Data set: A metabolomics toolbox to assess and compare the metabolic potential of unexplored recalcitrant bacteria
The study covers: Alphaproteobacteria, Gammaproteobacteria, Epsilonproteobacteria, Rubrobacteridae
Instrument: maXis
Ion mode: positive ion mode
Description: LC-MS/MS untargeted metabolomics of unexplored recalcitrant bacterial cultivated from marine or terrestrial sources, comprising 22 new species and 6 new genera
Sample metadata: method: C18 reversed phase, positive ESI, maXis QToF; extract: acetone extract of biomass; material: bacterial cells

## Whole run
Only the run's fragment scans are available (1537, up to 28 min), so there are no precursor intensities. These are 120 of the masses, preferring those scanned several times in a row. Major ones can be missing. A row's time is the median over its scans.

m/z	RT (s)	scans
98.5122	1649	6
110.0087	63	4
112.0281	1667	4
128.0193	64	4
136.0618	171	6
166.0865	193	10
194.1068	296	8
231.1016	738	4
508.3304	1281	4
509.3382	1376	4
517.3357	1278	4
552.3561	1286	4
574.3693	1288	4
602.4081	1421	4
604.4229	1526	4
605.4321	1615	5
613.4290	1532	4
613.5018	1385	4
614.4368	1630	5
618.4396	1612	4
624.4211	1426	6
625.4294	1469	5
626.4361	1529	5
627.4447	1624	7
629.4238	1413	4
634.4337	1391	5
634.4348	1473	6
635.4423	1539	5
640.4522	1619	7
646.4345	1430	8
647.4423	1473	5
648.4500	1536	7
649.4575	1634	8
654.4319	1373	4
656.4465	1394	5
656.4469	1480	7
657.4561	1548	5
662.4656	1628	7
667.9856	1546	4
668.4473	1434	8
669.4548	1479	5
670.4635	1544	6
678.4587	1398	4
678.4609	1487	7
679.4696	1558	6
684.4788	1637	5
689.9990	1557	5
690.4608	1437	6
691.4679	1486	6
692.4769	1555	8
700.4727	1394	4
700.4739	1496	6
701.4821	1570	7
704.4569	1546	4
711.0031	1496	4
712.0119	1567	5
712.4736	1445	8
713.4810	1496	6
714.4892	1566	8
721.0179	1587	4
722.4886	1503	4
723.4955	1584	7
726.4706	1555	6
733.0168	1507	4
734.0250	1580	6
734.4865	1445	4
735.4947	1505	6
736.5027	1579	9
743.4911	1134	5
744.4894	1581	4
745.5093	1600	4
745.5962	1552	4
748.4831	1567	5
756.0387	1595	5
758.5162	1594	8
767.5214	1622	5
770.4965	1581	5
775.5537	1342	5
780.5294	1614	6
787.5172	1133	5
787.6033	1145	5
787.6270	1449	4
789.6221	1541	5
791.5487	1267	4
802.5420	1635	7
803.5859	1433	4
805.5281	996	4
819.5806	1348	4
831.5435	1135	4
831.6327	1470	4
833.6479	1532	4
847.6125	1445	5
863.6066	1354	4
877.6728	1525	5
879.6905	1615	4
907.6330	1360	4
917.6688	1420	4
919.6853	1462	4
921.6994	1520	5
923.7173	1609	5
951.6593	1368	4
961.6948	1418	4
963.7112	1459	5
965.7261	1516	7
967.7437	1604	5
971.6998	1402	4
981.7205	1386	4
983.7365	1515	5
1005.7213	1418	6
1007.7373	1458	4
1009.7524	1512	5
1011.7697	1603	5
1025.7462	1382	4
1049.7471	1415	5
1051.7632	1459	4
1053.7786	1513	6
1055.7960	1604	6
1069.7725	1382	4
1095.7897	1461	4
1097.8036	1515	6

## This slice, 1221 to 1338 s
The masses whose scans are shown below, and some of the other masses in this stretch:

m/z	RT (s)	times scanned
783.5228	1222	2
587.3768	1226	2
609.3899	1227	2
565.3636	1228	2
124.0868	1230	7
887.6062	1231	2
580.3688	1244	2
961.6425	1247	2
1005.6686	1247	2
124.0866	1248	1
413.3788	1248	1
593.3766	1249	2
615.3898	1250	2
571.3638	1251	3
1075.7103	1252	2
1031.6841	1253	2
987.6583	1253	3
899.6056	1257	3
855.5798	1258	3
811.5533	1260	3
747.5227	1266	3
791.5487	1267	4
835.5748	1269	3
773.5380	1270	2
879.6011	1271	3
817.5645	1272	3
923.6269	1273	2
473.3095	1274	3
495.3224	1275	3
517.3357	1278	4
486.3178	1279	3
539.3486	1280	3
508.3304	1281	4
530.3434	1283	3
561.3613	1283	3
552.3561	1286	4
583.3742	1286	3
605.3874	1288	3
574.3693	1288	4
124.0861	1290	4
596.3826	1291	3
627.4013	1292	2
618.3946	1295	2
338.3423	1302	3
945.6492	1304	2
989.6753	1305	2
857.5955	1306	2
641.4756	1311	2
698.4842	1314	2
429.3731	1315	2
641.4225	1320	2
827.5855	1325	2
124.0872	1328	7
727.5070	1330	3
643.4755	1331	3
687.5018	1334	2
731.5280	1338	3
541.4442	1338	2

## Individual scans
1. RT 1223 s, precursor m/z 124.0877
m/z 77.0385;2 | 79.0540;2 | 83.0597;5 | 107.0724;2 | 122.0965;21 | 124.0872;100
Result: Ion formula probably C6H10N3+.

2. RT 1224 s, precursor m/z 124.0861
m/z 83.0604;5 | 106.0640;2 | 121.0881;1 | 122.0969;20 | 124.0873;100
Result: The ion is C6H10N3+. A better scan would help confirm this.

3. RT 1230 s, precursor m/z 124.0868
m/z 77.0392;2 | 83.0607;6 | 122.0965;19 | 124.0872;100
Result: Ion formula probably C6H10N3+.

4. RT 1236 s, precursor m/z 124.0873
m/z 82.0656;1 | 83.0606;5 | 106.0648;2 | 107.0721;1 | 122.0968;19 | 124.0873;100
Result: Ion formula probably C6H10N3+.

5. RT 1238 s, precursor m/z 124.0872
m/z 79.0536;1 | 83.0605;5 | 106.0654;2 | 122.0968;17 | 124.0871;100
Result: Ion formula probably C6H10N3+.

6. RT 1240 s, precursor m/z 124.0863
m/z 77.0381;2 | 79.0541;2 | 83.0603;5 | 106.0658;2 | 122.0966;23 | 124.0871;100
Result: Likely formula C6H9N3 ([M+H]+, ion C6H10N3+).

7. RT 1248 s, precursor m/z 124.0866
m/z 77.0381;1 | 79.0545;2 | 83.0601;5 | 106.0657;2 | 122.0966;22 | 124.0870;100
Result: Likely formula C6H9N3 ([M+H]+, ion C6H10N3+).

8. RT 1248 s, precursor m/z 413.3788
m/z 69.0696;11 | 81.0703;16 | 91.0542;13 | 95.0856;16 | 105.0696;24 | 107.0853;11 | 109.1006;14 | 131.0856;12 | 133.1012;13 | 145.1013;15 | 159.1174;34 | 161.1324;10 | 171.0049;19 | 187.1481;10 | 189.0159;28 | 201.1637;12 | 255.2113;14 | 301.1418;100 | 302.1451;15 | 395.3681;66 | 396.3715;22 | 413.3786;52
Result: Mass differences fit H2O to 395.3681. Small ions: 159.1174 C12H15+, 81.0703 C6H9+, 69.0696 C5H9+.

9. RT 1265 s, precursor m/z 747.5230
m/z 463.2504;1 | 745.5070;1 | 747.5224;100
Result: The ion is C38H76NaO12+. This ion alone may not settle the call.

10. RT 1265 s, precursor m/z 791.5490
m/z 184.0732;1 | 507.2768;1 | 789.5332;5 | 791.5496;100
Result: The ion is C40H80NaO13+. This ion alone may not settle the call.

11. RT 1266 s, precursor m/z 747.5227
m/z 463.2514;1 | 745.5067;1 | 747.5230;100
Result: The ion is C38H76NaO12+. This ion alone may not settle the call.

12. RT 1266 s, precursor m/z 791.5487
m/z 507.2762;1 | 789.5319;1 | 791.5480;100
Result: The ion is C40H80NaO13+. This ion alone may not settle the call.

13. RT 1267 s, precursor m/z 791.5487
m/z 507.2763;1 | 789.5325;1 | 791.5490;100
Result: The ion is C40H80NaO13+. This ion alone may not settle the call.

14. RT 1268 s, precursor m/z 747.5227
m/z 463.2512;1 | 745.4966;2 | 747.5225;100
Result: The ion is C38H76NaO12+. This ion alone may not settle the call.

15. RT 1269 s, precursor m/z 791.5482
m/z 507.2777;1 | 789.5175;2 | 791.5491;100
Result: The ion is C40H80NaO13+. This ion alone may not settle the call.

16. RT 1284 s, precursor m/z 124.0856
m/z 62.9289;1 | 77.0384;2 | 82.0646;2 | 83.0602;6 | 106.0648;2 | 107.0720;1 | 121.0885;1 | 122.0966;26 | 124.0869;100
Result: Ion formula probably C6H10N3+. A better scan would help confirm this.

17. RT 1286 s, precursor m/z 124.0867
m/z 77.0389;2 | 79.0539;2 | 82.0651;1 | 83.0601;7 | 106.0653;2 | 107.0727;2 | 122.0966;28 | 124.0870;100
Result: Ion formula probably C6H10N3+. A better scan would help confirm this.

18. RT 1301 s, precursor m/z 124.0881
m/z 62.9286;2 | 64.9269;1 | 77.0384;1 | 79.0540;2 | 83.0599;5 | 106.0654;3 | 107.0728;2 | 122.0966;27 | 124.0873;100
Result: Ion formula probably C6H10N3+. A better scan would help confirm this.

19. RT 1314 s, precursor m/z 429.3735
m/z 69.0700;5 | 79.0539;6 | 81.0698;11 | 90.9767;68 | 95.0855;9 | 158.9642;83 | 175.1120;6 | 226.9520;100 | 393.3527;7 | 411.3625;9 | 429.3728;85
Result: Ion formula probably C29H49O2+. Much of the strong signal is not assigned to this ion.

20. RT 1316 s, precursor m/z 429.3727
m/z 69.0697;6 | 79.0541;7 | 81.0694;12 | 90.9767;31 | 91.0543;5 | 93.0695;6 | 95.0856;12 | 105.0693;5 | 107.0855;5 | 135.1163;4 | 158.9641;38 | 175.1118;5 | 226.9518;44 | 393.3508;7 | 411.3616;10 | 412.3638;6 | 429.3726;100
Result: Ion formula probably C29H49O2+.

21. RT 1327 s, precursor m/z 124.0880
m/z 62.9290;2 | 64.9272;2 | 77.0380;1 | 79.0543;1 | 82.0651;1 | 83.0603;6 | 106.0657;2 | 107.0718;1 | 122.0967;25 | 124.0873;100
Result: Ion formula probably C6H10N3+.

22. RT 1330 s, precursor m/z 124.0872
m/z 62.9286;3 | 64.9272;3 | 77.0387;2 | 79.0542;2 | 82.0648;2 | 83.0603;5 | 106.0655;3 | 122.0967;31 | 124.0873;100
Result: Ion formula probably C6H10N3+.

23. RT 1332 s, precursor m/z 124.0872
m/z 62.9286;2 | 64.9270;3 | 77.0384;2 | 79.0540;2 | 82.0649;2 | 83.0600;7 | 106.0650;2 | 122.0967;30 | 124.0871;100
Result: Ion formula probably C6H10N3+.

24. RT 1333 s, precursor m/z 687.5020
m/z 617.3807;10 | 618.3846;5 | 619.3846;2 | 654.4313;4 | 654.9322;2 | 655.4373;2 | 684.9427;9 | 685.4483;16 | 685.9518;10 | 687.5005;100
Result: Reads as inorganic or metal-containing ion. (p = 0.80)

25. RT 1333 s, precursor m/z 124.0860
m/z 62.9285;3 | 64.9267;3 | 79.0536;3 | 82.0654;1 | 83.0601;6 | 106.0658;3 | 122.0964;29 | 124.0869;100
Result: Ion formula probably C6H10N3+.

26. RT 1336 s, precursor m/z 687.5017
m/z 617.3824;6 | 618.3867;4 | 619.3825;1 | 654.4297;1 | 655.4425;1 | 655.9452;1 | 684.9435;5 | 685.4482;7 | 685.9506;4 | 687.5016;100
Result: Reads as inorganic or metal-containing ion. (p = 0.80)

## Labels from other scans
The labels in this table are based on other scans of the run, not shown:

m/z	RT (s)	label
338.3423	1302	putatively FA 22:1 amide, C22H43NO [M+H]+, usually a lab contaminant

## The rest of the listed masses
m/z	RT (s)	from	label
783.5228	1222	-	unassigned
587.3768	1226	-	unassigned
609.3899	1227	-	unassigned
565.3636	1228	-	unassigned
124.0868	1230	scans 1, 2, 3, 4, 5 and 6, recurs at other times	probably C6H9N3 [M+H]+ (perhaps background, or a peak's tail)
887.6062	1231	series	probably an ethoxylated polymer, in a series with steps of C2H4O
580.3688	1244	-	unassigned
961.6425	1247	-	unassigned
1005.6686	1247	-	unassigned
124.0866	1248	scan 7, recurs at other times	probably C6H9N3 [M+H]+ (perhaps background, or a peak's tail)
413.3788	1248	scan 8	unassigned
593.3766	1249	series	probably an ethoxylated polymer, in a series with steps of C2H4O
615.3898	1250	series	probably an ethoxylated polymer, in a series with steps of C2H4O
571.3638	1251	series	probably an ethoxylated polymer, in a series with steps of C2H4O
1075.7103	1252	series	probably an ethoxylated polymer, in a series with steps of C2H4O
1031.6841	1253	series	probably an ethoxylated polymer, in a series with steps of C2H4O
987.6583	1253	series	probably an ethoxylated polymer, in a series with steps of C2H4O
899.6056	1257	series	probably an ethoxylated polymer, in a series with steps of C2H4O
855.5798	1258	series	probably an ethoxylated polymer, in a series with steps of C2H4O
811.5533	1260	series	probably an ethoxylated polymer, in a series with steps of C2H4O
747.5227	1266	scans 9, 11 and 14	probably C38H76NaO12+
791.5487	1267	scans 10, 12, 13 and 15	probably C40H80NaO13+
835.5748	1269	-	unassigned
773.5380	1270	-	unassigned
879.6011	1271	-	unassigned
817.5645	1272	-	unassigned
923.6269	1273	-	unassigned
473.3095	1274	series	probably an ethoxylated polymer, in a series with steps of C2H4O
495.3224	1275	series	probably an ethoxylated polymer, in a series with steps of C2H4O
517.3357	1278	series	probably an ethoxylated polymer, in a series with steps of C2H4O
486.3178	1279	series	probably an ethoxylated polymer, in a series with steps of C2H4O
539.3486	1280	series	probably an ethoxylated polymer, in a series with steps of C2H4O
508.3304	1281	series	probably an ethoxylated polymer, in a series with steps of C2H4O
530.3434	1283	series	probably an ethoxylated polymer, in a series with steps of C2H4O
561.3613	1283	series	probably an ethoxylated polymer, in a series with steps of C2H4O
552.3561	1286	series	probably an ethoxylated polymer, in a series with steps of C2H4O
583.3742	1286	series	probably an ethoxylated polymer, in a series with steps of C2H4O
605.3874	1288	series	probably an ethoxylated polymer, in a series with steps of C2H4O
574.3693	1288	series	probably an ethoxylated polymer, in a series with steps of C2H4O
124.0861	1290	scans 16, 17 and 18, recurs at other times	tentatively C6H10N3+ (perhaps background, or a peak's tail)
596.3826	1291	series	probably an ethoxylated polymer, in a series with steps of C2H4O
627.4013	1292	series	probably an ethoxylated polymer, in a series with steps of C2H4O
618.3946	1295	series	probably an ethoxylated polymer, in a series with steps of C2H4O
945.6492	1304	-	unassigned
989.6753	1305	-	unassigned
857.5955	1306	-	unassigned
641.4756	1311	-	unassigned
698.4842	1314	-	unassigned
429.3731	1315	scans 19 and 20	tentatively C29H49O2+ (the spectrum may be mixed)
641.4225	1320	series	probably an ethoxylated polymer, in a series with steps of C2H4O
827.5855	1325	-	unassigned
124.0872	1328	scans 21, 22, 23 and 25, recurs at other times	tentatively C6H10N3+ (perhaps background, or a peak's tail)
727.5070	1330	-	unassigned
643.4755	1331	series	probably an ethoxylated polymer, in a series with steps of C2H4O
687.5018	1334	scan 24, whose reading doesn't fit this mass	probably an ethoxylated polymer, in a series with steps of C2H4O
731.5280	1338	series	probably an ethoxylated polymer, in a series with steps of C2H4O
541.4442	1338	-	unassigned